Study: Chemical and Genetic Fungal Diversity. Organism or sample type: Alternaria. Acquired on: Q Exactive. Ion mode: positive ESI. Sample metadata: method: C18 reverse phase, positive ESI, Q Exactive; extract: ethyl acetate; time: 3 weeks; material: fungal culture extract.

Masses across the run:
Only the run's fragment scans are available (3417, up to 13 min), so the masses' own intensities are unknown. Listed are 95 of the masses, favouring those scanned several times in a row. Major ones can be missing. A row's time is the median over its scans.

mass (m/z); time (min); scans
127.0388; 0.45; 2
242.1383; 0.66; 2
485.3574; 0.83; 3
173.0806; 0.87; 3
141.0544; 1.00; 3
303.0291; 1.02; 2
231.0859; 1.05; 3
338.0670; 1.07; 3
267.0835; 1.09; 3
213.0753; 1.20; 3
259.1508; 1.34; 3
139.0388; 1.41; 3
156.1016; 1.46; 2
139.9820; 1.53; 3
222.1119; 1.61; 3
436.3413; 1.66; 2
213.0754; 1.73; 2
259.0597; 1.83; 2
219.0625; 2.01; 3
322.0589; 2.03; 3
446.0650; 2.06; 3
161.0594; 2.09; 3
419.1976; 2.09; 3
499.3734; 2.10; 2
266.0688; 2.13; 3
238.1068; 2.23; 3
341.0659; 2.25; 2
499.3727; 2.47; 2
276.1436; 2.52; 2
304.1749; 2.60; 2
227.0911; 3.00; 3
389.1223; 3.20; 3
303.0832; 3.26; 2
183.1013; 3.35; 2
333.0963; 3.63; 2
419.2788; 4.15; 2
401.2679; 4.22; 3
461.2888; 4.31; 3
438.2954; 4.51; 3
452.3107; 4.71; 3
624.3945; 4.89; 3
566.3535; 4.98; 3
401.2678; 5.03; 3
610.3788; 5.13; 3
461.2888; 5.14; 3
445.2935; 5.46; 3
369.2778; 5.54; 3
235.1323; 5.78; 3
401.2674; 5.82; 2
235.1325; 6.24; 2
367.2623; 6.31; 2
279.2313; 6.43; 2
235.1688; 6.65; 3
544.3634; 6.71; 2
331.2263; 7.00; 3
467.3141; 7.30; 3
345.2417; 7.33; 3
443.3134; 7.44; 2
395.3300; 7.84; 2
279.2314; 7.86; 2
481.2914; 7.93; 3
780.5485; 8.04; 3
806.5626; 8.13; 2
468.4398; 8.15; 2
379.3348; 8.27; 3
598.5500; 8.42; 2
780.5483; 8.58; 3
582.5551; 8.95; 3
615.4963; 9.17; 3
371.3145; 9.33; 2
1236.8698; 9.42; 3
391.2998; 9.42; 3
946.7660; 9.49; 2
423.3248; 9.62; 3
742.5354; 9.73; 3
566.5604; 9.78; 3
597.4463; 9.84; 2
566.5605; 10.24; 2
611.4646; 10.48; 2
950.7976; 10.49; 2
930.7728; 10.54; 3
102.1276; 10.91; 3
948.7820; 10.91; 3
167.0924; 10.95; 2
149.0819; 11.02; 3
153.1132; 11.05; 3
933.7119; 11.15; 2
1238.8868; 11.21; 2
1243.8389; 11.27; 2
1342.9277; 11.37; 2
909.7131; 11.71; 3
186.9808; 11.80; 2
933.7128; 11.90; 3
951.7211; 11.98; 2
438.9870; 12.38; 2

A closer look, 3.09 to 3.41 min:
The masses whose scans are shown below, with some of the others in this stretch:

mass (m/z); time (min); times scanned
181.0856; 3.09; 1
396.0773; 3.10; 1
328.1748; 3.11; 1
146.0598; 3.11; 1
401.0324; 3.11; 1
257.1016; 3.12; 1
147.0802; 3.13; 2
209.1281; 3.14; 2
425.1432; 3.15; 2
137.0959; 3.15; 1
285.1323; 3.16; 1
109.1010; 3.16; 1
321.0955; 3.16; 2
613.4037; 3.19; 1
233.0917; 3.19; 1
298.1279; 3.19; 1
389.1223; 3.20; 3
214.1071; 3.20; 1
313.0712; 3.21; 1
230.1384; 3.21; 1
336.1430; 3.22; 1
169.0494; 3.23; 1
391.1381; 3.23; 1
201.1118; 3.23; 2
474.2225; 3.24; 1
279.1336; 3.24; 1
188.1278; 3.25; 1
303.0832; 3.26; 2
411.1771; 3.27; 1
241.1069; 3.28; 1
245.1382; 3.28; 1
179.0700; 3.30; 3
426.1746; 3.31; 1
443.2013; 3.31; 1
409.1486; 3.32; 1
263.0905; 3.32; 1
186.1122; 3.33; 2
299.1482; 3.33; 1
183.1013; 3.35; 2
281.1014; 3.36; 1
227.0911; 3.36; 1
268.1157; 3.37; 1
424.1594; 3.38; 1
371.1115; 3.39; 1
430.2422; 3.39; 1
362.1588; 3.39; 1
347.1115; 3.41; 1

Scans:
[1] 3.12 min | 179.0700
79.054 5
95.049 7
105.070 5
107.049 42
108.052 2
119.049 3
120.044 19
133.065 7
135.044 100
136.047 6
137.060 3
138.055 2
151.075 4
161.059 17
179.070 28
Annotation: Level 3: related to the [M+H]+ ion of Cinnamic acid, O=C(O)C=Cc1ccccc1, with +CH2O (+30.0106 Da). (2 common, 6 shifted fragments) That gives C10H10O3 ([M+H]+). The scaffold is a hypothesis.
Fragment ions:
- 179.070 C10H11O3+ (precursor)
- 161.059 C10H9O2+ (H2O lost)
- 135.044 C8H7O2+ (C2H4O lost)
- 133.065 C9H9O+ (CH2O2 lost)
- 107.049 C7H7O+ (C3H4O2 lost)
- 105.070 C8H9+ (C2H2O3 lost)
- 95.049 C6H7O+ (C4H4O2 lost)

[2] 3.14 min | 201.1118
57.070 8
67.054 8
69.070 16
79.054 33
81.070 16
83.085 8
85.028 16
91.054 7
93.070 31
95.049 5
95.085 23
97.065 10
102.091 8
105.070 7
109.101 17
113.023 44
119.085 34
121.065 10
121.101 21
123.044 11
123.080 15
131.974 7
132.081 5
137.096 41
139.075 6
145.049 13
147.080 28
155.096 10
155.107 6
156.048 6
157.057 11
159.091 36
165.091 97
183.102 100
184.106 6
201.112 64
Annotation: Composition C10H17O4+; not identified further.
Fragment ions:
- 201.112 C10H17O4+ (precursor)
- 183.102 C10H15O3+ (H2O lost)
- 165.091 C10H13O2+ (2 H2O lost)
- 155.107 C9H15O2+ (CH2O2 lost)
- 147.080 C10H11O+ (3 H2O lost)
- 145.049 C6H9O4+ (C4H8 lost)
- 139.075 C8H11O2+ (C2H6O2 lost)
- 137.096 C9H13O+ (CH2O2 + H2O lost)
- 123.080 C8H11O+ (C2H6O3 lost)
- 123.044 C7H7O2+
- 121.065 C8H9O+
- 119.085 C9H11+
- 113.023 C5H5O3+ (C5H12O lost)
- 109.101 C8H13+ (C2H4O4 lost)
- 105.070 C8H9+
- 97.065 C6H9O+
- 95.085 C7H11+
- 95.049 C6H7O+
- 93.070 C7H9+
- 91.054 C7H7+
- 85.028 C4H5O2+
- 83.085 C6H11+
- 81.070 C6H9+
- 79.054 C6H7+
- 69.070 C5H9+
- 67.054 C5H7+
- 57.070 C4H9+

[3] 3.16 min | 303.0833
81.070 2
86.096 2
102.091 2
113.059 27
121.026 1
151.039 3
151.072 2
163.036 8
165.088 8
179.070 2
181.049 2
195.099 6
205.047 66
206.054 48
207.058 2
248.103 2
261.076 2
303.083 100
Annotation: Likely formula C14H16O6 ([M+Na]+, ion C14H16NaO6+).
Candidates for C14H16O6 [M+Na]+, with the chance of each:
- COc1cc(C(C)(O)C2OC(=O)C=C2C)oc(=O)c1C (in silico), p=0.14
- COC1=CC(=O)OC2(C)C1C1C(OC)=CC(=O)OC12C, p=0.04
- none of these, p=0.82
Fragment ions:
- 303.083 C14H16NaO6+ (precursor)
- 206.054 C9H11NaO4+•
- 205.047 C9H10NaO4+ (C5H6O2 lost)
- 163.036 C7H8NaO3+
- 151.039 C8H7O3+
- 113.059 C6H9O2+

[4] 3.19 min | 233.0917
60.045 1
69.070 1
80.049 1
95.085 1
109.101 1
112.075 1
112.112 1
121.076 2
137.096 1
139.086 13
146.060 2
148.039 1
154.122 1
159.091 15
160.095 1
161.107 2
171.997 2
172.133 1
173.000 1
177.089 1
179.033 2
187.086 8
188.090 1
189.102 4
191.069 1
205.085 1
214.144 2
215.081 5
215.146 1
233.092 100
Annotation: Likely formula C12H12N2O3 ([M+H]+, ion C12H13N2O3+).
Fragment ions:
- 233.092 C12H13N2O3+ (precursor)
- 215.081 C12H11N2O2+ (H2O lost)
- 189.102 C11H13N2O+ (CO2 lost)
- 187.086 C11H11N2O+ (CH2O2 lost)
- 161.107 C10H13N2+ (C2O3 lost)
- 159.091 C10H11N2+ (C2H2O3 lost)
- 146.060 C9H8NO+ (C3H5NO2 lost)
- 137.096 C9H13O+ (C3N2O2 lost)
- 121.076 C7H9N2+
- 80.049 C5H6N+
- 60.045 C2H6NO+

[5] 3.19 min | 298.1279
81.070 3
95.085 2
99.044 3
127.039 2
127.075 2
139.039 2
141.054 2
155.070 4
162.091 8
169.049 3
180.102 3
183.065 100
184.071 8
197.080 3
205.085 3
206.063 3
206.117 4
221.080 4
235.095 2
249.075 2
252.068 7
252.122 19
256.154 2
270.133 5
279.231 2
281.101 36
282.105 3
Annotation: Comes out with scan 3, and the two masses fit one molecule, C14H16O6, as [M+Na]+ there and [M+NH4]+ here. That would make the ion C14H20NO6+.
Fragment ions:
- 281.101 C14H17O6+ (NH3 lost)
- 270.133 C13H20NO5+ (CO lost)
- 252.122 C13H18NO4+ (CH2O2 lost)
- 206.117 C12H16NO2+ (C2H4O4 lost)
- 183.065 C9H11O4+
- 162.091 C10H12NO+
- 155.070 C8H11O3+

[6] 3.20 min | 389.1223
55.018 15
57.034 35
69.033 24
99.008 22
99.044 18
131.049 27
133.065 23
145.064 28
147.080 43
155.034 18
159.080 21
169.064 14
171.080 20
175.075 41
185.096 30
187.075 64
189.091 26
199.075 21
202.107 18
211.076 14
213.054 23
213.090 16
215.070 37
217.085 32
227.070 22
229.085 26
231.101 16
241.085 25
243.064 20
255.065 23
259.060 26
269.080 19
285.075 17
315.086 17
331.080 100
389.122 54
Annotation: Best ion formula, uncertain: C20H21O8+.
Fragment ions:
- 389.122 C20H21O8+ (precursor)
- 331.080 C17H15O7+ (C3H6O lost)
- 315.086 C17H15O6+ (C3H6O2 lost)
- 285.075 C16H13O5+
- 269.080 C16H13O4+
- 259.060 C14H11O5+
- 255.065 C15H11O4+
- 243.064 C14H11O4+
- 241.085 C15H13O3+
- 231.101 C14H15O3+
- 229.085 C14H13O3+
- 227.070 C14H11O3+
- 217.085 C13H13O3+
- 215.070 C13H11O3+
- 213.090 C14H13O2+
- 213.054 C13H9O3+
- 211.076 C14H11O2+
- 199.075 C13H11O2+
- 189.091 C12H13O2+
- 187.075 C12H11O2+
- 185.096 C13H13O+
- 175.075 C11H11O2+
- 171.080 C12H11O+
- 169.064 C12H9O+
- 159.080 C11H11O+
- 155.034 C7H7O4+
- 147.080 C10H11O+
- 145.064 C10H9O+
- 133.065 C9H9O+
- 131.049 C9H7O+
- 99.044 C5H7O2+
- 99.008 C4H3O3+
- 69.033 C4H5O+
- 57.034 C3H5O+
- 55.018 C3H3O+

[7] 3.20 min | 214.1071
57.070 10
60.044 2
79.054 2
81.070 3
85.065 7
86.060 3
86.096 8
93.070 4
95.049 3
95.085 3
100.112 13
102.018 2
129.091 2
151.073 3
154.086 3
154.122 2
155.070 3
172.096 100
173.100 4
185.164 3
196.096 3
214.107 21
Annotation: Composition C10H16NO4+; not identified further.
Fragment ions:
- 214.107 C10H16NO4+ (precursor)
- 172.096 C8H14NO3+ (C2H2O lost)
- 100.112 C6H14N+
- 93.070 C7H9+
- 86.096 C5H12N+
- 85.065 C5H9O+
- 57.070 C4H9+

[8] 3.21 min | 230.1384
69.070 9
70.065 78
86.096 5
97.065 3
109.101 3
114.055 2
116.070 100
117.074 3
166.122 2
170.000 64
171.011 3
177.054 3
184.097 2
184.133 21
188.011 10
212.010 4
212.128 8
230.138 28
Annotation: Likely formula C11H19NO4 ([M+H]+, ion C11H20NO4+). Likely class: Carboxylic acids and derivatives.
Candidates for C11H19NO4 [M+H]+, with the chance of each:
- CCCC(O)CC(=O)N1CCCC1C(=O)O (in silico), p=0.09
- CC(C)CC(O)C(=O)N1CCCC1C(=O)O (in silico), p=0.05
- none of these, p=0.86
Fragment ions:
- 230.138 C11H20NO4+ (precursor)
- 212.128 C11H18NO3+ (H2O lost)
- 184.133 C10H18NO2+ (CH2O2 lost)
- 116.070 C5H10NO2+
- 86.096 C5H12N+
- 70.065 C4H8N+
- 69.070 C5H9+

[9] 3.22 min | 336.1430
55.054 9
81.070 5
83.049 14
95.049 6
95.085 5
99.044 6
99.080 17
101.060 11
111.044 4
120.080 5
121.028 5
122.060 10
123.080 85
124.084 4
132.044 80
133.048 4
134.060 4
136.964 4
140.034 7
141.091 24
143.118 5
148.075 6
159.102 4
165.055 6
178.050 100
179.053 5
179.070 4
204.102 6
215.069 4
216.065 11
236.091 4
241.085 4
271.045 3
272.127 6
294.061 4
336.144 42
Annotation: Likely formula C17H21NO6 ([M+H]+, ion C17H22NO6+).
Fragment ions:
- 336.144 C17H22NO6+ (precursor)
- 272.127 C16H18NO3+ (CH2O2 + H2O lost)
- 216.065 C12H10NO3+
- 204.102 C12H14NO2+
- 179.070 C10H11O3+
- 178.050 C9H8NO3+
- 165.055 C9H9O3+
- 148.075 C9H10NO+
- 141.091 C8H13O2+
- 140.034 C6H6NO3+
- 132.044 C8H6NO+
- 123.080 C8H11O+
- 122.060 C7H8NO+
- 121.028 C7H5O2+
- 120.080 C8H10N+
- 101.060 C5H9O2+
- 99.080 C6H11O+
- 99.044 C5H7O2+
- 95.085 C7H11+
- 95.049 C6H7O+
- 83.049 C5H7O+
- 81.070 C6H9+
- 55.054 C4H7+

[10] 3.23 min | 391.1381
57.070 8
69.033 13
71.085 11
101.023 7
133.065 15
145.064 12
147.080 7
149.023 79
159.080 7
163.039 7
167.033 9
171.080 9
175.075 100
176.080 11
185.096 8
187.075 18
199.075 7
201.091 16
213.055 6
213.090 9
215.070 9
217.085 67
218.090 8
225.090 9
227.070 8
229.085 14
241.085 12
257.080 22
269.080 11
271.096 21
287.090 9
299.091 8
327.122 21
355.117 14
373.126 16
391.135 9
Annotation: Likely formula C20H22O8 ([M+H]+, ion C20H23O8+).
Fragment ions:
- 391.135 C20H23O8+ (precursor)
- 373.126 C20H21O7+ (H2O lost)
- 355.117 C20H19O6+ (2 H2O lost)
- 327.122 C19H19O5+ (CH2O2 + H2O lost)
- 299.091 C17H15O5+ (C3H8O3 lost)
- 287.090 C16H15O5+
- 271.096 C16H15O4+
- 269.080 C16H13O4+
- 257.080 C15H13O4+
- 241.085 C15H13O3+
- 229.085 C14H13O3+
- 227.070 C14H11O3+
- 225.090 C15H13O2+
- 217.085 C13H13O3+
- 215.070 C13H11O3+
- 213.090 C14H13O2+
- 213.055 C13H9O3+
- 201.091 C13H13O2+
- 199.075 C13H11O2+
- 187.075 C12H11O2+
- 185.096 C13H13O+
- 175.075 C11H11O2+
- 171.080 C12H11O+
- 167.033 C8H7O4+
- 163.039 C9H7O3+
- 159.080 C11H11O+
- 149.023 C8H5O3+
- 147.080 C10H11O+
- 145.064 C10H9O+
- 133.065 C9H9O+
- 101.023 C4H5O3+
- 71.085 C5H11+
- 69.033 C4H5O+
- 57.070 C4H9+

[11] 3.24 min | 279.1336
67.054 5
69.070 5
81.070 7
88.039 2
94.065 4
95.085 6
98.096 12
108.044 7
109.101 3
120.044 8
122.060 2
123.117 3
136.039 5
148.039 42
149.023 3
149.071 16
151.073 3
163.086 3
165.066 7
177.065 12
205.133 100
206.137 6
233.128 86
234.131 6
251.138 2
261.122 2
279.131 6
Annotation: Best ion formula, uncertain: C14H19N2O4+.
Fragment ions:
- 279.131 C14H19N2O4+ (precursor)
- 233.128 C13H17N2O2+ (CH2O2 lost)
- 205.133 C12H17N2O+ (C2H2O3 lost)
- 177.065 C9H9N2O2+
- 165.066 C8H9N2O2+
- 149.071 C8H9N2O+
- 148.039 C8H6NO2+
- 136.039 C7H6NO2+
- 120.044 C7H6NO+
- 108.044 C6H6NO+
- 98.096 C6H12N+
- 95.085 C7H11+
- 81.070 C6H9+
- 69.070 C5H9+
- 67.054 C5H7+

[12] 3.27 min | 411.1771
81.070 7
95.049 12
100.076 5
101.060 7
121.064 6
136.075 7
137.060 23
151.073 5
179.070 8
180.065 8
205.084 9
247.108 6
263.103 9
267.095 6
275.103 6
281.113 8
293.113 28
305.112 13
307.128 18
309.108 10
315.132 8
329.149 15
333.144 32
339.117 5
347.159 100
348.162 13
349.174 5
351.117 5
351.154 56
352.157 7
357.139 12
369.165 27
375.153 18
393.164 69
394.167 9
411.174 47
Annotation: Fragments with one fitting formula: 137.060 C8H9O2+, 136.075 C8H10NO+, 121.064 C8H9O+, 101.060 C5H9O2+, 100.076 C5H10NO+, 95.049 C6H7O+, 81.070 C6H9+.

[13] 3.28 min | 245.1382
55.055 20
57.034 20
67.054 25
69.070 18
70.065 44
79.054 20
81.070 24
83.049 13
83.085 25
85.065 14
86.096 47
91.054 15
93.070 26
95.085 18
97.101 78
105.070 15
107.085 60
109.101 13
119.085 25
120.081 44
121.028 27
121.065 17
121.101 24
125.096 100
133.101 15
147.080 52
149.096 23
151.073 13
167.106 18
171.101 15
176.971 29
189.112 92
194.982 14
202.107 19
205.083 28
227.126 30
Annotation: Losses from the precursor: C6H10O5 to 83.085. Fragments with one fitting formula: 171.101 C9H15O3+, 125.096 C8H13O+, 120.081 C8H10N+, 109.101 C8H13+, 107.085 C8H11+, 97.101 C7H13+, 95.085 C7H11+, 93.070 C7H9+, 86.096 C5H12N+, 85.065 C5H9O+, 83.085 C6H11+, 83.049 C5H7O+, 81.070 C6H9+, 79.054 C6H7+, 70.065 C4H8N+, 69.070 C5H9+, 67.054 C5H7+, 57.034 C3H5O+, 55.055 C4H7+. Often a marker: 120.081 (phenylalanine immonium), 86.096 (leucine or isoleucine immonium), 70.065 (proline immonium); isomers are possible.

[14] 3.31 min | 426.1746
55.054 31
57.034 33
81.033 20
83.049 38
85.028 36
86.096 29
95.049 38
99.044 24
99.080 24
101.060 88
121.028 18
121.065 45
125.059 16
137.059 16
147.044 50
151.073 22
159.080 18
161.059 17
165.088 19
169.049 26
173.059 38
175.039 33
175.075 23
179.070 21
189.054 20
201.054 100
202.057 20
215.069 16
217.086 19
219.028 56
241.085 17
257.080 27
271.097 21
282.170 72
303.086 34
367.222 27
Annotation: Composition C20H28NO9+; not identified further.
Fragment ions:
- 282.170 C15H24NO4+
- 219.028 C11H7O5+
- 217.086 C13H13O3+
- 215.069 C13H11O3+
- 201.054 C12H9O3+
- 189.054 C11H9O3+
- 179.070 C10H11O3+
- 175.075 C11H11O2+
- 175.039 C10H7O3+
- 173.059 C11H9O2+
- 169.049 C8H9O4+
- 161.059 C10H9O2+
- 159.080 C11H11O+
- 147.044 C9H7O2+
- 137.059 C8H9O2+
- 125.059 C7H9O2+
- 121.065 C8H9O+
- 121.028 C7H5O2+
- 101.060 C5H9O2+
- 99.080 C6H11O+
- 99.044 C5H7O2+
- 95.049 C6H7O+
- 85.028 C4H5O2+
- 83.049 C5H7O+
- 81.033 C5H5O+
- 57.034 C3H5O+
- 55.054 C4H7+

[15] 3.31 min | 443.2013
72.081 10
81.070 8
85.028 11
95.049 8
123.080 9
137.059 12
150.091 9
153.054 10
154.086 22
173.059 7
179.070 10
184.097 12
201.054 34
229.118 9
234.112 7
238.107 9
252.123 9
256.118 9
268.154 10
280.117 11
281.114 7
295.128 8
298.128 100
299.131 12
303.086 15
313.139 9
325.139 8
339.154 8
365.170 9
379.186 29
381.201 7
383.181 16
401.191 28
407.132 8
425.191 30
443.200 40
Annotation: Likely formula C20H30N2O9 ([M+H]+, ion C20H31N2O9+). Likely class: Carboxylic acids and derivatives.
Fragment ions:
- 443.200 C20H31N2O9+ (precursor)
- 425.191 C20H29N2O8+ (H2O lost)
- 401.191 C18H29N2O8+ (C2H2O lost)
- 383.181 C18H27N2O7+ (C2H4O2 lost)
- 381.201 C19H29N2O6+ (CH2O3 lost)
- 379.186 C19H27N2O6+ (CH2O2 + H2O lost)
- 365.170 C18H25N2O6+ (C2H6O3 lost)
- 339.154 C16H23N2O6+
- 325.139 C15H21N2O6+
- 313.139 C14H21N2O6+
- 298.128 C14H20NO6+
- 295.128 C14H19N2O5+
- 280.117 C14H18NO5+
- 268.154 C14H22NO4+
- 256.118 C12H18NO5+
- 252.123 C13H18NO4+
- 238.107 C12H16NO4+
- 234.112 C13H16NO3+
- 229.118 C10H17N2O4+
- 201.054 C12H9O3+
- 184.097 C9H14NO3+
- 179.070 C10H11O3+
- 173.059 C11H9O2+
- 154.086 C8H12NO2+
- 153.054 C8H9O3+
- 150.091 C9H12NO+
- 137.059 C8H9O2+
- 123.080 C8H11O+
- 95.049 C6H7O+
- 85.028 C4H5O2+
- 81.070 C6H9+
- 72.081 C4H10N+

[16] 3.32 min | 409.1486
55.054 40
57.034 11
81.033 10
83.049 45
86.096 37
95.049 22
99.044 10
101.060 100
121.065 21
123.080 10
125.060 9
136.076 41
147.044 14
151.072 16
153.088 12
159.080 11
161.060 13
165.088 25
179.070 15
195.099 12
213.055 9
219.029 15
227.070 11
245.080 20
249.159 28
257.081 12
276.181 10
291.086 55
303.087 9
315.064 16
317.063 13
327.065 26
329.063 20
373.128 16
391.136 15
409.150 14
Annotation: Losses from the precursor: 2 H2O to 373.128. Fragments with one fitting formula: 159.080 C11H11O+, 136.076 C8H10NO+, 125.060 C7H9O2+, 123.080 C8H11O+, 121.065 C8H9O+, 101.060 C5H9O2+, 99.044 C5H7O2+, 95.049 C6H7O+, 86.096 C5H12N+, 83.049 C5H7O+, 81.033 C5H5O+, 57.034 C3H5O+, 55.054 C4H7+. Often a marker: 136.076 (tyrosine immonium), 86.096 (leucine or isoleucine immonium); isomers are possible.

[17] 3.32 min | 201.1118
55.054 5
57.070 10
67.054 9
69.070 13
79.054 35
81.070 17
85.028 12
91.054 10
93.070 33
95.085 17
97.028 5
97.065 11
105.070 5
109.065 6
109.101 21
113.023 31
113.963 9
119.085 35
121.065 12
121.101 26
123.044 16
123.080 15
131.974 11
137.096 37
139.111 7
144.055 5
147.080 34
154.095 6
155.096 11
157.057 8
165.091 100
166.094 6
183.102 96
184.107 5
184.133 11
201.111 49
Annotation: Composition C10H17O4+; not identified further.
Fragment ions:
- 201.111 C10H17O4+ (precursor)
- 183.102 C10H15O3+ (H2O lost)
- 165.091 C10H13O2+ (2 H2O lost)
- 147.080 C10H11O+ (3 H2O lost)
- 139.111 C9H15O+ (CH2O3 lost)
- 137.096 C9H13O+ (CH2O2 + H2O lost)
- 123.080 C8H11O+ (C2H6O3 lost)
- 123.044 C7H7O2+
- 121.065 C8H9O+
- 119.085 C9H11+
- 113.023 C5H5O3+ (C5H12O lost)
- 109.101 C8H13+ (C2H4O4 lost)
- 109.065 C7H9O+ (C3H8O3 lost)
- 105.070 C8H9+
- 97.065 C6H9O+
- 97.028 C5H5O2+
- 95.085 C7H11+
- 93.070 C7H9+
- 91.054 C7H7+
- 85.028 C4H5O2+
- 81.070 C6H9+
- 79.054 C6H7+
- 69.070 C5H9+
- 67.054 C5H7+
- 57.070 C4H9+
- 55.054 C4H7+

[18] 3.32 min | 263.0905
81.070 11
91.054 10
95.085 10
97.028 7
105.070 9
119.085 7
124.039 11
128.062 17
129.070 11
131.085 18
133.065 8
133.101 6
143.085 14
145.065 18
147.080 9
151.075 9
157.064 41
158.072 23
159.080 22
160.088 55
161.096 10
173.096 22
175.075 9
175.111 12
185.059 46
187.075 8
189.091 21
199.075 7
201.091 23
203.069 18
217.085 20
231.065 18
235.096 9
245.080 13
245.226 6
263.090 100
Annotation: Composition C14H15O5+; not identified further.
Candidates for C14H14O5 [M+H]+, with the chance of each:
- COc1cc(C)c2c(c1)C1OC(=O)CC1(C)OC2=O, p=0.06
- COC(=O)C12CC(=O)OC1c1cc(OC)ccc1C2, p=0.05
- CC=C1C(=O)OC23C=CC4C(OC)=COC(OC12)C43 (in silico), p=0.05
- COC(=O)C1=CC2C=C(C)C1C1(CCC(=O)O1)C2=O, p=0.03
- none of these, p=0.81
Fragment ions:
- 263.090 C14H15O5+ (precursor)
- 245.080 C14H13O4+ (H2O lost)
- 235.096 C13H15O4+ (CO lost)
- 231.065 C13H11O4+ (CH4O lost)
- 217.085 C13H13O3+ (CH2O2 lost)
- 203.069 C12H11O3+ (C2H4O2 lost)
- 201.091 C13H13O2+ (CH2O3 lost)
- 199.075 C13H11O2+ (CH2O2 + H2O lost)
- 189.091 C12H13O2+ (C2H2O3 lost)
- 187.075 C12H11O2+ (C2H4O3 lost)
- 185.059 C12H9O2+ (C2H6O3 lost)
- 175.111 C12H15O+ (C2O4 lost)
- 175.075 C11H11O2+ (C3H4O3 lost)
- 173.096 C12H13O+ (C2H2O4 lost)
- 161.096 C11H13O+
- 160.088 C11H12O+•
- 159.080 C11H11O+
- 158.072 C11H10O+•
- 157.064 C11H9O+
- 151.075 C9H11O2+
- 147.080 C10H11O+
- 145.065 C10H9O+
- 143.085 C11H11+
- 133.101 C10H13+
- 133.065 C9H9O+
- 131.085 C10H11+
- 129.070 C10H9+
- 128.062 C10H8+•
- 119.085 C9H11+
- 105.070 C8H9+
- 97.028 C5H5O2+
- 95.085 C7H11+
- 91.054 C7H7+
- 81.070 C6H9+

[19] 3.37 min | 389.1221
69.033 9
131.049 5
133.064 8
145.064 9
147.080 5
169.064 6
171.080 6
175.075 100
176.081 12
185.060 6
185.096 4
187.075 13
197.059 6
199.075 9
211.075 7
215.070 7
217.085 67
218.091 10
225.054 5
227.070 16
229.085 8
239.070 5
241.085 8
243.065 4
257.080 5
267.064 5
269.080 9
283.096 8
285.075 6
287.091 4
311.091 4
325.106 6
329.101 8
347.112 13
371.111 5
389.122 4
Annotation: Composition C20H21O8+; not identified further.
Fragment ions:
- 389.122 C20H21O8+ (precursor)
- 371.111 C20H19O7+ (H2O lost)
- 347.112 C18H19O7+ (C2H2O lost)
- 329.101 C18H17O6+ (C2H4O2 lost)
- 325.106 C19H17O5+ (CH2O2 + H2O lost)
- 311.091 C18H15O5+ (C2H6O3 lost)
- 287.091 C16H15O5+
- 285.075 C16H13O5+
- 283.096 C17H15O4+
- 269.080 C16H13O4+
- 267.064 C16H11O4+
- 257.080 C15H13O4+
- 243.065 C14H11O4+
- 241.085 C15H13O3+
- 239.070 C15H11O3+
- 229.085 C14H13O3+
- 227.070 C14H11O3+
- 225.054 C14H9O3+
- 217.085 C13H13O3+
- 215.070 C13H11O3+
- 211.075 C14H11O2+
- 199.075 C13H11O2+
- 197.059 C13H9O2+
- 187.075 C12H11O2+
- 185.096 C13H13O+
- 185.060 C12H9O2+
- 175.075 C11H11O2+
- 171.080 C12H11O+
- 169.064 C12H9O+
- 147.080 C10H11O+
- 145.064 C10H9O+
- 133.064 C9H9O+
- 131.049 C9H7O+
- 69.033 C4H5O+

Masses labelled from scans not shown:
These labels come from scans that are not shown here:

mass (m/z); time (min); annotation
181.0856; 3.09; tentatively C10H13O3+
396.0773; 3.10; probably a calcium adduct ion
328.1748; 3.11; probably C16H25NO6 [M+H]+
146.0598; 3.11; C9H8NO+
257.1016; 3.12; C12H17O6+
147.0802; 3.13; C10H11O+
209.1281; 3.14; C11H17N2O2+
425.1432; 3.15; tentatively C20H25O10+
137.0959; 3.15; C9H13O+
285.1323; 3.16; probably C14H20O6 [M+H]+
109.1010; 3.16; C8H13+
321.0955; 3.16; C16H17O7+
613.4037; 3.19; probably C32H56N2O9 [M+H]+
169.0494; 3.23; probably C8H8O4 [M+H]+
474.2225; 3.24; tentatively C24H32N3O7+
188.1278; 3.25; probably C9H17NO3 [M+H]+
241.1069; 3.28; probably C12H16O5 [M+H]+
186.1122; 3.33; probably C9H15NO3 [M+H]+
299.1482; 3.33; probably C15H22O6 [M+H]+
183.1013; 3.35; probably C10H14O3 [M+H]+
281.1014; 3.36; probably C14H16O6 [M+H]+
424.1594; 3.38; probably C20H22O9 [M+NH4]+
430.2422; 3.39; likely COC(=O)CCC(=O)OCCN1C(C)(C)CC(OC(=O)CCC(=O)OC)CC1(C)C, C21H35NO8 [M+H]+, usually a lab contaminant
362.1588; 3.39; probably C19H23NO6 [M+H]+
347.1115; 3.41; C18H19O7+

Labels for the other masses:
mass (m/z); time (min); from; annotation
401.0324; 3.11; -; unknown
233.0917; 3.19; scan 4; probably C12H12N2O3 [M+H]+
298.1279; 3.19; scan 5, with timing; probably [M+NH4]+ of the molecule that gives 303.0832 (C14H16O6)
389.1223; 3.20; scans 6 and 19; tentatively C20H21O8+
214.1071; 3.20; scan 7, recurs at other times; C10H16NO4+ (perhaps background, or a peak's tail)
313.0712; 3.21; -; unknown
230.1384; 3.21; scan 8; probably C11H19NO4 [M+H]+
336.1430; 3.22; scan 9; probably C17H21NO6 [M+H]+
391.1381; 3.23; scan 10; probably C20H22O8 [M+H]+
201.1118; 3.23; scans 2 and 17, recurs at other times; C10H17O4+ (perhaps background, or a peak's tail)
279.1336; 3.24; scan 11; tentatively C14H19N2O4+
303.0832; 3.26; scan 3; probably C14H16O6 [M+Na]+
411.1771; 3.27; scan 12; unknown
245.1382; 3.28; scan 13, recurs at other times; unknown (perhaps background, or a peak's tail)
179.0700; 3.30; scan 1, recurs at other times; probably C10H10O3 [M+H]+ (perhaps background, or a peak's tail)
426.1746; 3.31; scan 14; C20H28NO9+
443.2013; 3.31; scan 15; probably C20H30N2O9 [M+H]+
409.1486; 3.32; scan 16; unknown
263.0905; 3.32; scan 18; C14H15O5+
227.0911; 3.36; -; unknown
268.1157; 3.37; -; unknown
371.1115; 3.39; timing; probably [M+H-2H2O]+ of the molecule that gives 424.1594 (C20H22O9)

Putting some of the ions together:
- At 3.26 min, 2 masses probably come from one molecule, C14H16O6: 303.0832 [M+Na]+ and 298.1279 [M+NH4]+.
- At 3.38 min, 2 masses probably come from one molecule, C20H22O9: 424.1594 [M+NH4]+ and 371.1115 [M+H-2H2O]+.